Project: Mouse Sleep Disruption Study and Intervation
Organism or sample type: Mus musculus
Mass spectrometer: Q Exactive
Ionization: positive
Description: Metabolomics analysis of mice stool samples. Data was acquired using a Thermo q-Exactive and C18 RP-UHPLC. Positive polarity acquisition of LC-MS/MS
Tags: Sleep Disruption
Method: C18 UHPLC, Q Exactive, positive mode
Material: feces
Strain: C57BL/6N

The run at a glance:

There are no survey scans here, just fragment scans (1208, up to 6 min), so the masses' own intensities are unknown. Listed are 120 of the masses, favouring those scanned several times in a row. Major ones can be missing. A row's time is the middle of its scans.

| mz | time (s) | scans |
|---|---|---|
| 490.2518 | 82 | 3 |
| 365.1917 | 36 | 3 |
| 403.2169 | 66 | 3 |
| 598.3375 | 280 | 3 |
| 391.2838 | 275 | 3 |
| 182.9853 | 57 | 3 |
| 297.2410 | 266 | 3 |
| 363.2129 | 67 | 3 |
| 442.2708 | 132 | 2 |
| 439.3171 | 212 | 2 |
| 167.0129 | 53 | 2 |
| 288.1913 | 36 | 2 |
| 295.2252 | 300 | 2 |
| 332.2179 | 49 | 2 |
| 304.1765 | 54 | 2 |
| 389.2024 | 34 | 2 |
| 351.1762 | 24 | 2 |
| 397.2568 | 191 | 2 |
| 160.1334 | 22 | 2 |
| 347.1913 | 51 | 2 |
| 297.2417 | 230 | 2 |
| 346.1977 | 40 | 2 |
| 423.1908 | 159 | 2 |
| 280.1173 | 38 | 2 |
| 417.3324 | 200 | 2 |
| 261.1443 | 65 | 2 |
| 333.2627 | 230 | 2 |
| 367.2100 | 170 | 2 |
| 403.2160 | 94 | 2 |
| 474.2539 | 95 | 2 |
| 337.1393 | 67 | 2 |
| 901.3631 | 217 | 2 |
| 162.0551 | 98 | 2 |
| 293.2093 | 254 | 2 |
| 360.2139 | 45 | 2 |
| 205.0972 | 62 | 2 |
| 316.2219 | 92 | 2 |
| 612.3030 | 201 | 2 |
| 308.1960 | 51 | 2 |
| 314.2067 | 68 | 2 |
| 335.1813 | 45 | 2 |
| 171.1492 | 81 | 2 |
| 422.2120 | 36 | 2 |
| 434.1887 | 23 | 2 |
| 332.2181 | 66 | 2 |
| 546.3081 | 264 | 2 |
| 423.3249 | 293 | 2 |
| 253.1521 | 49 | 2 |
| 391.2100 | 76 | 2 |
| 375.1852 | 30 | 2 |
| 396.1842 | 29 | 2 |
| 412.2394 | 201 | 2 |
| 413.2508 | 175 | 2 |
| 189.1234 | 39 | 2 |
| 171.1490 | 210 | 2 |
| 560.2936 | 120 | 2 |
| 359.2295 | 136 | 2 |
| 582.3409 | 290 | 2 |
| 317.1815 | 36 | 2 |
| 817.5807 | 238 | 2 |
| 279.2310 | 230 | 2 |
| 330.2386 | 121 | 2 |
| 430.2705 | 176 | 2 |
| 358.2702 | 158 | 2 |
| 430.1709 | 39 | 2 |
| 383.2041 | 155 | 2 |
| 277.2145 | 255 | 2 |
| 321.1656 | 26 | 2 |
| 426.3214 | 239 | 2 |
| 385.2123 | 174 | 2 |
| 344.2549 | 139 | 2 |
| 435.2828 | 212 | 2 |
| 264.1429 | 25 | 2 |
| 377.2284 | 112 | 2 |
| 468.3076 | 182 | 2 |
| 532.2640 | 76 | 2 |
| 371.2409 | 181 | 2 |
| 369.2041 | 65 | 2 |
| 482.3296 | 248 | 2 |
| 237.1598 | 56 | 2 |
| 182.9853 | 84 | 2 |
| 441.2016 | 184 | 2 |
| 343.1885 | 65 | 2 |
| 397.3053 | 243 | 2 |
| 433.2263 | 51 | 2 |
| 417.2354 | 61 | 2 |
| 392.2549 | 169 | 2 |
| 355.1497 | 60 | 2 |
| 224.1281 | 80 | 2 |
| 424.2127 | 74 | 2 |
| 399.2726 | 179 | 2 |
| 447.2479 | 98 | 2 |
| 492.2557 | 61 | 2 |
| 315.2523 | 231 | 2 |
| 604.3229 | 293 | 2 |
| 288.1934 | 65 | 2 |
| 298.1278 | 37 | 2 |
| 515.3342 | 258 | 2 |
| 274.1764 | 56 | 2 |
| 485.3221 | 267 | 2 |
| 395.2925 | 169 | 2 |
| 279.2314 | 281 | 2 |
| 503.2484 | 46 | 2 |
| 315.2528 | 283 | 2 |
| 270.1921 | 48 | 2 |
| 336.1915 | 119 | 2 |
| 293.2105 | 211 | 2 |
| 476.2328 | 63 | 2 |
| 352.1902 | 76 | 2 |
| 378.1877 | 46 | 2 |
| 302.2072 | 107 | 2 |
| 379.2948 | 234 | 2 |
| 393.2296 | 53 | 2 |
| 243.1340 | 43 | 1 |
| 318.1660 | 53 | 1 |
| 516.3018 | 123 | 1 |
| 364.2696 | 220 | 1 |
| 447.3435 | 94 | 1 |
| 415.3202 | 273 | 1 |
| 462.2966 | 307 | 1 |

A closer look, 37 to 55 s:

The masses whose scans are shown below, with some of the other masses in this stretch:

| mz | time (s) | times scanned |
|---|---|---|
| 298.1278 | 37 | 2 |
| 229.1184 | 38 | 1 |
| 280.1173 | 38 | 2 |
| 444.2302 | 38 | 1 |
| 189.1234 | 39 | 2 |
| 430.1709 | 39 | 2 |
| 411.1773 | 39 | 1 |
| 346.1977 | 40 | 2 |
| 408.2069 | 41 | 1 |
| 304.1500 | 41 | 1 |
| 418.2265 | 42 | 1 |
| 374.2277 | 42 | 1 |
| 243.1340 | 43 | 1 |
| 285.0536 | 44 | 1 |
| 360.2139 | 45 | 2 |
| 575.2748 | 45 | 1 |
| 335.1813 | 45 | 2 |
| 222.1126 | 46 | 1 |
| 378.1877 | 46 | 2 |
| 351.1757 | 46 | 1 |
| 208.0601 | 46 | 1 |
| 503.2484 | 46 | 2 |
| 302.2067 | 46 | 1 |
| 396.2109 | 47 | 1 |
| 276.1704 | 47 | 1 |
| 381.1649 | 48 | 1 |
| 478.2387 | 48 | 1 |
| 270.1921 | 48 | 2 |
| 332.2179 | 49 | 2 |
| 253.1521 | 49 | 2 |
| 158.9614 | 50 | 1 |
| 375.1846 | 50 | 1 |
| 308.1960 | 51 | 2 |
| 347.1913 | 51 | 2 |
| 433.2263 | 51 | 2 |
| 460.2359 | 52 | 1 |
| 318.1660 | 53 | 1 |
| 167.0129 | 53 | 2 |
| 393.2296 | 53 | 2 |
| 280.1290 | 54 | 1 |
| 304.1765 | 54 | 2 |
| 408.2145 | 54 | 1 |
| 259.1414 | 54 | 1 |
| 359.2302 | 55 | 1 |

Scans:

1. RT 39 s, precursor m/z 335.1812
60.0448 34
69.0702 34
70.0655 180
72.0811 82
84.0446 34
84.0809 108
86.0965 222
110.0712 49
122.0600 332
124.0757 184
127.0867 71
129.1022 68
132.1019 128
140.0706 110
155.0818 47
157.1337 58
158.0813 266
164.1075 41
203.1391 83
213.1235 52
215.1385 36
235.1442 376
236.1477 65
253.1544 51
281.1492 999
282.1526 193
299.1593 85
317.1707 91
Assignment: Likely formula C14H26N2O7 ([M+H]+, ion C14H27N2O7+).
Annotated peaks:
  317.1707: C14H25N2O6+ loss of H2O
  299.1593: C14H23N2O5+ loss of 2 H2O
  281.1492: C14H21N2O4+ loss of 3 H2O
  253.1544: C13H21N2O3+
  235.1442: C13H19N2O2+
  213.1235: C10H17N2O3+
  203.1391: C9H19N2O3+
  164.1075: C10H14NO+
  158.0813: C7H12NO3+
  157.1337: C8H17N2O+
  155.0818: C7H11N2O2+
  140.0706: C7H10NO2+
  132.1019: C6H14NO2+
  127.0867: C6H11N2O+
  124.0757: C7H10NO+
  122.0600: C7H8NO+
  86.0965: C5H12N+
  84.0809: C5H10N+
  72.0811: C4H10N+
  70.0655: C4H8N+

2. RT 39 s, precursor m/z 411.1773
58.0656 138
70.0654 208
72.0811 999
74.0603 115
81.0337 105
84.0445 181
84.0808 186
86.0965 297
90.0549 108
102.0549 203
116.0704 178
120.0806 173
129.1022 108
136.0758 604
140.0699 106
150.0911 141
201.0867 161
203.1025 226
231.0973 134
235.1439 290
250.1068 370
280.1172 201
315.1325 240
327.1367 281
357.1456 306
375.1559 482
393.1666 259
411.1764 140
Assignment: Tentative composition C19H27N2O8+. This scan alone may not settle the call.
Possible structures for C19H26N2O8 [M+H]+ (probability):
  O=C(O)C1CCCN1C(=O)C(Cc1ccc(O)cc1)NCC1(O)OCC(O)C1O (in silico) (0.11)
  other (0.89)
Annotated peaks:
  411.1764: C19H27N2O8+ (precursor)
  393.1666: C19H25N2O7+ loss of H2O
  375.1559: C19H23N2O6+ loss of 2 H2O
  357.1456: C19H21N2O5+ loss of 3 H2O
  315.1325: C17H19N2O4+
  280.1172: C14H18NO5+
  250.1068: C13H16NO4+
  235.1439: C13H19N2O2+
  231.0973: C9H15N2O5+
  203.1025: C8H15N2O4+
  201.0867: C8H13N2O4+
  150.0911: C9H12NO+
  140.0699: C7H10NO2+
  136.0758: C8H10NO+
  116.0704: C5H10NO2+
  102.0549: C4H8NO2+
  90.0549: C3H8NO2+
  86.0965: C5H12N+
  84.0808: C5H10N+
  84.0445: C4H6NO+
  81.0337: C5H5O+
  74.0603: C3H8NO+
  72.0811: C4H10N+
  70.0654: C4H8N+
  58.0656: C3H8N+

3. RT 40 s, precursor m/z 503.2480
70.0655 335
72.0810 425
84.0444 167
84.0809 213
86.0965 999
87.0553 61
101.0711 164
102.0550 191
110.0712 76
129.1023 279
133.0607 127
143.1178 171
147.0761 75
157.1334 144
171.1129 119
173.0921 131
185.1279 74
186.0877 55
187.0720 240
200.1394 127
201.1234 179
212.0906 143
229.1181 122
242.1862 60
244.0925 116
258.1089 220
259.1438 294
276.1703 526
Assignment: Low-mass fragments fit 102.0550 C4H8NO2+, 101.0711 C4H9N2O+, 87.0553 C3H7N2O+, 86.0965 C5H12N+, 84.0809 C5H10N+, 84.0444 C4H6NO+, 72.0810 C4H10N+, 70.0655 C4H8N+. Possible markers: 86.0965 (leucine or isoleucine immonium), 84.0809 (lysine or pipecolate immonium), 84.0444 (glutamate or glutamine fragment).

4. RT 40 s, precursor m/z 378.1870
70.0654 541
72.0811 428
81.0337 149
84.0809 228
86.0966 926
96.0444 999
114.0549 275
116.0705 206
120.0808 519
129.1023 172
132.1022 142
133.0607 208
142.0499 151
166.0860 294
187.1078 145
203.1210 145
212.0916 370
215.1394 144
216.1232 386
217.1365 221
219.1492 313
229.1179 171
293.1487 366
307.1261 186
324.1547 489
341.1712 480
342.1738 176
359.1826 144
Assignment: Tentative formulas, best first: C15H28N3O8+ 0.10. Mass differences fit 3 H2O to 324.1547. Low-mass fragments fit 142.0499 C6H8NO3+, 116.0705 C5H10NO2+, 114.0549 C5H8NO2+, 86.0966 C5H12N+, 84.0809 C5H10N+, 72.0811 C4H10N+, 70.0654 C4H8N+. Possible markers: 86.0966 (leucine or isoleucine immonium), 84.0809 (lysine or pipecolate immonium), 70.0654 (proline immonium).

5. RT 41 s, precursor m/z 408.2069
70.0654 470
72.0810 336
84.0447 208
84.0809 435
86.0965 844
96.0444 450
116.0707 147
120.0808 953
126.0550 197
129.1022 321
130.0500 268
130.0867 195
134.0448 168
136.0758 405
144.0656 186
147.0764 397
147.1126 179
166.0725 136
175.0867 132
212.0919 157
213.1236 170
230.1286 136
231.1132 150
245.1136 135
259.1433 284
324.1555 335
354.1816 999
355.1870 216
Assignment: Low-mass fragments fit 144.0656 C6H10NO3+, 130.0500 C5H8NO3+, 116.0707 C5H10NO2+, 86.0965 C5H12N+, 84.0809 C5H10N+, 84.0447 C4H6NO+, 72.0810 C4H10N+, 70.0654 C4H8N+. Possible markers: 86.0965 (leucine or isoleucine immonium), 84.0809 (lysine or pipecolate immonium), 84.0447 (glutamate or glutamine fragment).

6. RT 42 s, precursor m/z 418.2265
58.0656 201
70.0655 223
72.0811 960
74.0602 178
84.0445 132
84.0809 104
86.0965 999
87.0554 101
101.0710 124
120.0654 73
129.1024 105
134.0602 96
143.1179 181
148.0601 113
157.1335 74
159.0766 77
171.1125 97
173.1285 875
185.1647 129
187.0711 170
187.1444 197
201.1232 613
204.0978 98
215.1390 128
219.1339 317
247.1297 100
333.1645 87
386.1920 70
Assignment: Likely formula C17H31N5O7 ([M+H]+, ion C17H32N5O7+). This scan alone may not settle the call.
Possible structures for C17H31N5O7 [M+H]+ (probability):
  CC(C)CC(NC(=O)C(CCC(N)=O)NC(=O)C(N)CO)C(=O)NC(C)C(=O)O (in silico) (0.12)
  other (0.88)
Annotated peaks:
  333.1645: C14H25N2O7+ loss of C3H7N3
  247.1297: C10H19N2O5+
  219.1339: C9H19N2O4+
  215.1390: C10H19N2O3+
  204.0978: C7H14N3O4+
  201.1232: C9H17N2O3+
  187.1444: C9H19N2O2+
  187.0711: C7H11N2O4+
  185.1647: C10H21N2O+
  173.1285: C8H17N2O2+
  171.1125: C8H15N2O2+
  159.0766: C6H11N2O3+
  157.1335: C8H17N2O+
  148.0601: C5H10NO4+
  143.1179: C7H15N2O+
  134.0602: C8H8NO+
  101.0710: C4H9N2O+
  87.0554: C3H7N2O+
  86.0965: C5H12N+
  84.0809: C5H10N+
  84.0445: C4H6NO+
  74.0602: C3H8NO+
  72.0811: C4H10N+
  70.0655: C4H8N+
  58.0656: C3H8N+

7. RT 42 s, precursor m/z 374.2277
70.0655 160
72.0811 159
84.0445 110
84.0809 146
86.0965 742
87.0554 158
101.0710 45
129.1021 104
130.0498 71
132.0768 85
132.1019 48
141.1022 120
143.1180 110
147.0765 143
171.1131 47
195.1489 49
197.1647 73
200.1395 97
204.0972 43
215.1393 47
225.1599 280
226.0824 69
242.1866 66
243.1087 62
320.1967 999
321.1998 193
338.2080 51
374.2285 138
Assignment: Tentative composition C17H32N3O6+. This scan alone may not settle the call.
Possible structures for C17H31N3O6 [M+H]+ (probability):
  Ile-Ile-Glu, CCC(C)C(N)C(=O)NC(C(=O)NC(CCC(=O)O)C(=O)O)C(C)CC (0.10)
  Leu-Leu-Glu, CC(C)CC(N)C(=O)NC(CC(C)C)C(=O)NC(CCC(=O)O)C(=O)O (0.07)
  Ile-Leu-Glu, CCC(C)C(N)C(=O)NC(CC(C)C)C(=O)NC(CCC(=O)O)C(=O)O (0.04)
  Leu-Ile-Glu, CCC(C)C(NC(=O)C(N)CC(C)C)C(=O)NC(CCC(=O)O)C(=O)O (0.03)
  other (0.76)
Annotated peaks:
  374.2285: C17H32N3O6+ (precursor)
  338.2080: C17H28N3O4+ loss of 2 H2O
  320.1967: C17H26N3O3+ loss of 3 H2O
  242.1866: C12H24N3O2+
  225.1599: C12H21N2O2+
  215.1393: C10H19N2O3+
  204.0972: C7H14N3O4+
  200.1395: C9H18N3O2+
  197.1647: C11H21N2O+
  195.1489: C11H19N2O+
  171.1131: C8H15N2O2+
  147.0765: C5H11N2O3+
  143.1180: C7H15N2O+
  141.1022: C7H13N2O+
  132.1019: C6H14NO2+
  132.0768: C4H10N3O2+
  130.0498: C5H8NO3+
  101.0710: C4H9N2O+
  87.0554: C3H7N2O+
  86.0965: C5H12N+
  84.0809: C5H10N+
  84.0445: C4H6NO+
  72.0811: C4H10N+
  70.0655: C4H8N+

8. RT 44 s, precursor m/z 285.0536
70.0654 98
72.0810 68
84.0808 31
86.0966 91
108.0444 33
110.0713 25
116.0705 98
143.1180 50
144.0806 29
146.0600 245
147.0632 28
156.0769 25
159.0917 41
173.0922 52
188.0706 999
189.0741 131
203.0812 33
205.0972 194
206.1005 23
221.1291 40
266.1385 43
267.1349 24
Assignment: Likely 3-(1H-indol-3-yl)-2-(sulfoamino)propanoic acid, O=C(O)C(Cc1c[nH]c2ccccc12)NS(=O)(=O)O (C11H12N2O5S, [M+H]+).
Possible structures for C11H12N2O5S [M+H]+ (probability):
  3-(1H-indol-3-yl)-2-(sulfoamino)propanoic acid, O=C(O)C(Cc1c[nH]c2ccccc12)NS(=O)(=O)O (0.73)
  other (0.27)
Annotated peaks:
  205.0972: C11H13N2O2+ (*NC(Cc1c[nH]c2ccccc12)C(=O)O)
  188.0706: C11H10NO2+ (*C(Cc1c[nH]c2ccccc12)C(=O)O)
  159.0917: C10H11N2+ tryptophan immonium
  146.0600: C9H8NO+
  116.0705: C5H10NO2+
  70.0654: C4H8N+

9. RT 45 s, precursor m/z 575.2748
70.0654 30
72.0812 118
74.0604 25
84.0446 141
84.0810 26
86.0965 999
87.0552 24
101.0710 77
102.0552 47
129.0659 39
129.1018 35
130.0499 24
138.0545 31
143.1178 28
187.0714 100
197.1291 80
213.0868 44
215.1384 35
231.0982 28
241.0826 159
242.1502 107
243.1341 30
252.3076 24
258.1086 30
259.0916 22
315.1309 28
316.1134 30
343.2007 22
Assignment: Low-mass fragments fit 101.0710 C4H9N2O+, 86.0965 C5H12N+, 84.0446 C4H6NO+, 72.0812 C4H10N+. Possible markers: 86.0965 (leucine or isoleucine immonium).

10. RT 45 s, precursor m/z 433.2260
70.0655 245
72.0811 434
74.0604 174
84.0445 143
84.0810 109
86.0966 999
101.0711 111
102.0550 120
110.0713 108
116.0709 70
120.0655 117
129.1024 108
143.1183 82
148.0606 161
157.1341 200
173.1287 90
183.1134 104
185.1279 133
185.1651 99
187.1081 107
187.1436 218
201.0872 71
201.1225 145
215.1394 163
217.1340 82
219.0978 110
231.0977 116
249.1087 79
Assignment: Tentative composition C18H33N4O8+. This scan alone may not settle the call.
Annotated peaks:
  249.1087: C9H17N2O6+
  231.0977: C9H15N2O5+
  219.0978: C8H15N2O5+
  217.1340: C13H17N2O+
  215.1394: C10H19N2O3+
  201.1225: C9H17N2O3+
  201.0872: C8H13N2O4+
  187.1436: C9H19N2O2+
  187.1081: C8H15N2O3+
  185.1651: C10H21N2O+
  185.1279: C9H17N2O2+
  183.1134: C9H15N2O2+
  173.1287: C8H17N2O2+
  157.1341: C8H17N2O+
  148.0606: C5H10NO4+
  143.1183: C7H15N2O+
  116.0709: C5H10NO2+
  110.0713: C5H8N3+
  102.0550: C4H8NO2+
  101.0711: C4H9N2O+
  86.0966: C5H12N+
  84.0810: C5H10N+
  84.0445: C4H6NO+
  74.0604: C3H8NO+
  72.0811: C4H10N+
  70.0655: C4H8N+

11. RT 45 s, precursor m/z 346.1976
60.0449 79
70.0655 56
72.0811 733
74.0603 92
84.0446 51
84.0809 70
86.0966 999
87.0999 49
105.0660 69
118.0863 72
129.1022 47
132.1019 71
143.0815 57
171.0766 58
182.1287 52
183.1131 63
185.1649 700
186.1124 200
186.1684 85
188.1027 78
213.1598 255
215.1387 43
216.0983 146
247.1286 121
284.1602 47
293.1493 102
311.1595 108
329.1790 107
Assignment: Likely formula C15H27N3O6 ([M+H]+, ion C15H28N3O6+).
Possible structures for C15H27N3O6 [M+H]+ (probability):
  Val-Leu-Asp, CC(C)CC(NC(=O)C(N)C(C)C)C(=O)NC(CC(=O)O)C(=O)O (0.11)
  Val-Ile-Asp, CCC(C)C(NC(=O)C(N)C(C)C)C(=O)NC(CC(=O)O)C(=O)O (0.05)
  Leu-Val-Asp, CC(C)CC(N)C(=O)NC(C(=O)NC(CC(=O)O)C(=O)O)C(C)C (0.03)
  other (0.81)
Annotated peaks:
  311.1595: C15H23N2O5+ loss of H2O + NH3
  293.1493: C15H21N2O4+ loss of 2 H2O + NH3
  284.1602: C13H22N3O4+ loss of C2H6O2
  247.1286: C10H19N2O5+ loss of C5H9NO
  216.0983: C8H14N3O4+
  215.1387: C10H19N2O3+
  213.1598: C11H21N2O2+
  188.1027: C7H14N3O3+
  186.1124: C9H16NO3+
  185.1649: C10H21N2O+
  183.1131: C9H15N2O2+
  182.1287: C9H16N3O+
  171.0766: C7H11N2O3+
  143.0815: C6H11N2O2+
  132.1019: C6H14NO2+
  118.0863: C5H12NO2+
  105.0660: C3H9N2O2+
  86.0966: C5H12N+
  84.0809: C5H10N+
  84.0446: C4H6NO+
  74.0603: C3H8NO+
  72.0811: C4H10N+
  70.0655: C4H8N+
  60.0449: C2H6NO+

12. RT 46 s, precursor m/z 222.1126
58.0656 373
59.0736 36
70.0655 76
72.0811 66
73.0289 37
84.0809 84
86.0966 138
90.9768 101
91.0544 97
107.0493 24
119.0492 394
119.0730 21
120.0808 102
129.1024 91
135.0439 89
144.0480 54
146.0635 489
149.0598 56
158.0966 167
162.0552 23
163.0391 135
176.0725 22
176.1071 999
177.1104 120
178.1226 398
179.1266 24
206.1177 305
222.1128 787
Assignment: Likely formula C12H15NO3 ([M+H]+, ion C12H16NO3+).
Annotated peaks:
  222.1128: C12H16NO3+ (precursor)
  178.1226: C11H16NO+ loss of CO2
  176.1071: C11H14NO+ loss of CH2O2
  163.0391: C9H7O3+ loss of C3H9N
  158.0966: C11H12N+ loss of CH2O2 + H2O
  149.0598: C9H9O2+ loss of C3H7NO
  135.0439: C8H7O2+ loss of C4H9NO
  119.0492: C8H7O+
  91.0544: C7H7+
  86.0966: C5H12N+
  84.0809: C5H10N+
  72.0811: C4H10N+
  70.0655: C4H8N+
  58.0656: C3H8N+

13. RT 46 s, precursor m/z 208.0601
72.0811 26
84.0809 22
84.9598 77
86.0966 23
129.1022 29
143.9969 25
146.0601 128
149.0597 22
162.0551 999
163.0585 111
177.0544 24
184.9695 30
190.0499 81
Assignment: Likely formula C10H9NO4 ([M+H]+, ion C10H10NO4+).
Annotated peaks:
  190.0499: C10H8NO3+ loss of H2O
  162.0551: C9H8NO2+ loss of CH2O2
  146.0601: C9H8NO+ loss of CH2O3

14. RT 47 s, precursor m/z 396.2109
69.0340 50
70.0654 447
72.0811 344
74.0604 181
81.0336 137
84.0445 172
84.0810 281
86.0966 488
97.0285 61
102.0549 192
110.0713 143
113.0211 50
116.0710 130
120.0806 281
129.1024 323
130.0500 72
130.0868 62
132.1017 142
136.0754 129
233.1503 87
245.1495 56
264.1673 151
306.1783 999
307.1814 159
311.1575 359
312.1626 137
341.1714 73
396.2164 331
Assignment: Mass differences fit C5H8O4 to 264.1673. Low-mass fragments fit 130.0500 C5H8NO3+, 116.0710 C5H10NO2+, 102.0549 C4H8NO2+, 86.0966 C5H12N+, 84.0810 C5H10N+, 84.0445 C4H6NO+, 74.0604 C3H8NO+, 72.0811 C4H10N+, 70.0654 C4H8N+. Possible markers: 86.0966 (leucine or isoleucine immonium), 84.0810 (lysine or pipecolate immonium), 84.0445 (glutamate or glutamine fragment).

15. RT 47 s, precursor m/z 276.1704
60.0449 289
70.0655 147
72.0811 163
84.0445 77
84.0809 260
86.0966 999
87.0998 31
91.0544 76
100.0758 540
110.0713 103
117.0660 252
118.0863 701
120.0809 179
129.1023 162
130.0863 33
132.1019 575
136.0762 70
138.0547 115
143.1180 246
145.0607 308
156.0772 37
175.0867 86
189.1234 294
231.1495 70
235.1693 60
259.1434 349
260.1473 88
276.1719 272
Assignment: Tentative composition C15H22N3O2+.
Annotated peaks:
  276.1719: C15H22N3O2+ (precursor)
  259.1434: C15H19N2O2+ loss of NH3
  231.1495: C14H19N2O+ loss of CH3NO
  175.0867: C10H11N2O+
  143.1180: C7H15N2O+
  138.0547: C7H8NO2+
  136.0762: C8H10NO+
  132.1019: C6H14NO2+
  118.0863: C5H12NO2+
  117.0660: C4H9N2O2+
  110.0713: C5H8N3+
  100.0758: C5H10NO+
  91.0544: C7H7+
  86.0966: C5H12N+
  84.0809: C5H10N+
  84.0445: C4H6NO+
  72.0811: C4H10N+
  70.0655: C4H8N+
  60.0449: C2H6NO+

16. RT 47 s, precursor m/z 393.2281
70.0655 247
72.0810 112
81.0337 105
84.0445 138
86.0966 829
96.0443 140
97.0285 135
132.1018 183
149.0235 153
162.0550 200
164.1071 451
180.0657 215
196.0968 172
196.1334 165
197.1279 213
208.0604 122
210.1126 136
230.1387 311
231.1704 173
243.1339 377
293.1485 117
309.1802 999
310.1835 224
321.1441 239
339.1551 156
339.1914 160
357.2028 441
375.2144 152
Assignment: Low-mass fragments fit 86.0966 C5H12N+, 84.0445 C4H6NO+, 72.0810 C4H10N+, 70.0655 C4H8N+. Possible markers: 86.0966 (leucine or isoleucine immonium), 70.0655 (proline immonium).

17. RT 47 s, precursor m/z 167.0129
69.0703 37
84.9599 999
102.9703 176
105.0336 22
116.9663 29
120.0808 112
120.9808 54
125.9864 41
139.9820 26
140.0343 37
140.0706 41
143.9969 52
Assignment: Probably not a sample metabolite as such: calcium adduct ion, CaC5H7N2O2+.

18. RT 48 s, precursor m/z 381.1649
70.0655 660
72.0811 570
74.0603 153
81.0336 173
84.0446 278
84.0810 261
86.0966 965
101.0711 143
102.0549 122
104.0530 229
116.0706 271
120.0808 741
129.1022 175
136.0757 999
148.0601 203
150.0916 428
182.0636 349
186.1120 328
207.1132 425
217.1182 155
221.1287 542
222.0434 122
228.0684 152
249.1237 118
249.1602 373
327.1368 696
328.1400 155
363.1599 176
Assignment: Mass differences fit C5H8O4 to 249.1237. Low-mass fragments fit 116.0706 C5H10NO2+, 102.0549 C4H8NO2+, 101.0711 C4H9N2O+, 86.0966 C5H12N+, 84.0810 C5H10N+, 84.0446 C4H6NO+, 74.0603 C3H8NO+, 72.0811 C4H10N+, 70.0655 C4H8N+. Possible markers: 86.0966 (leucine or isoleucine immonium), 84.0810 (lysine or pipecolate immonium), 84.0446 (glutamate or glutamine fragment).

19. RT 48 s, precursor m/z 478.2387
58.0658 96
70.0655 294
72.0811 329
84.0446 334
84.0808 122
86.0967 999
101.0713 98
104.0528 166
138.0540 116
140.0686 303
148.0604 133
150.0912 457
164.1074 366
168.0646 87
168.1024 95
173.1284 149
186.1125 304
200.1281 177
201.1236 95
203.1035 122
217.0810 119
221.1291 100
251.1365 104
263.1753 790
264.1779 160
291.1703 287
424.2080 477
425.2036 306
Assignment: Mass differences fit 3 H2O to 424.2080. Low-mass fragments fit 101.0713 C4H9N2O+, 86.0967 C5H12N+, 84.0808 C5H10N+, 84.0446 C4H6NO+, 72.0811 C4H10N+, 70.0655 C4H8N+, 58.0658 C3H8N+. Possible markers: 86.0967 (leucine or isoleucine immonium), 84.0446 (glutamate or glutamine fragment), 70.0655 (proline immonium).

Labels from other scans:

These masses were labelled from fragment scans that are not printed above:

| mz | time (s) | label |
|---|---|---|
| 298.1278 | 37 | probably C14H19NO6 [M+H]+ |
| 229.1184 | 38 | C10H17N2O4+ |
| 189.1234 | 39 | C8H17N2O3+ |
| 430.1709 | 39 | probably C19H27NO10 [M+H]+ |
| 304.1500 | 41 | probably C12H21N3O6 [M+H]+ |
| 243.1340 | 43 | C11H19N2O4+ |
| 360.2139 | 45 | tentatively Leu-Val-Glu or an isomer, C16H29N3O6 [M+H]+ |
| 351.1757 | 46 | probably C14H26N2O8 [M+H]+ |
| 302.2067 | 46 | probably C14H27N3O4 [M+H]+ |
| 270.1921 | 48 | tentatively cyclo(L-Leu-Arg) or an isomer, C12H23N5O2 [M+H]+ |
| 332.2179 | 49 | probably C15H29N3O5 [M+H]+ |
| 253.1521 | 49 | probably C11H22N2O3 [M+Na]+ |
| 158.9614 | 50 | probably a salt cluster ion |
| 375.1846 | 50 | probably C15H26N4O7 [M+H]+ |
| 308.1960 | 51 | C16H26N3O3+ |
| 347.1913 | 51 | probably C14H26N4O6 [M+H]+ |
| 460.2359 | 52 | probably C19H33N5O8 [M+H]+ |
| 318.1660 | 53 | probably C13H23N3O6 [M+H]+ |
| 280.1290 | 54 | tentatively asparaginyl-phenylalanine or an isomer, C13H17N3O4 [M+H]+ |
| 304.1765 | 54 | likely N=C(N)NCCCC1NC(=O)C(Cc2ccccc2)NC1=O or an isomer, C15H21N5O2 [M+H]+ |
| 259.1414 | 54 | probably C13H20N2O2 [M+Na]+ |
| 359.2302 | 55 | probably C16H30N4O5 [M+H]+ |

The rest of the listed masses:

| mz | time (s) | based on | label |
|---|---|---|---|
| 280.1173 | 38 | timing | probably [M+H-H2O]+ of the molecule that gives 298.1278 (C14H19NO6) |
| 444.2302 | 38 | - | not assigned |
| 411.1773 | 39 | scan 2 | tentatively C19H27N2O8+ |
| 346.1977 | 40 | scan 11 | probably C15H27N3O6 [M+H]+ |
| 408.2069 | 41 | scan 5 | not assigned |
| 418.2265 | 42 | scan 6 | probably C17H31N5O7 [M+H]+ |
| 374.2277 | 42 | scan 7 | tentatively C17H32N3O6+ |
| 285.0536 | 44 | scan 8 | likely 3-(1H-indol-3-yl)-2-(sulfoamino)propanoic acid, C11H12N2O5S [M+H]+ |
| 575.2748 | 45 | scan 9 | not assigned |
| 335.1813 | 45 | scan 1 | probably C14H26N2O7 [M+H]+ |
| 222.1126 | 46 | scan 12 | probably C12H15NO3 [M+H]+ |
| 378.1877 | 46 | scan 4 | not assigned |
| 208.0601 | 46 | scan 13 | probably C10H9NO4 [M+H]+ |
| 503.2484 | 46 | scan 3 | not assigned |
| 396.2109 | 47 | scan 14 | not assigned |
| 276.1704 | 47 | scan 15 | tentatively C15H22N3O2+ |
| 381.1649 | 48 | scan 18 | not assigned |
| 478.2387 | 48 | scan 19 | not assigned |
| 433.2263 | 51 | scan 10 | tentatively C18H33N4O8+ |
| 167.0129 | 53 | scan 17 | probably a calcium adduct ion |
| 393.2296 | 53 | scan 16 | not assigned |
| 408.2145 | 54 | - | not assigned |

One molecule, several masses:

- At 37 s, 2 masses probably come from one molecule, C14H19NO6: 298.1278 [M+H]+ and 280.1173 [M+H-H2O]+.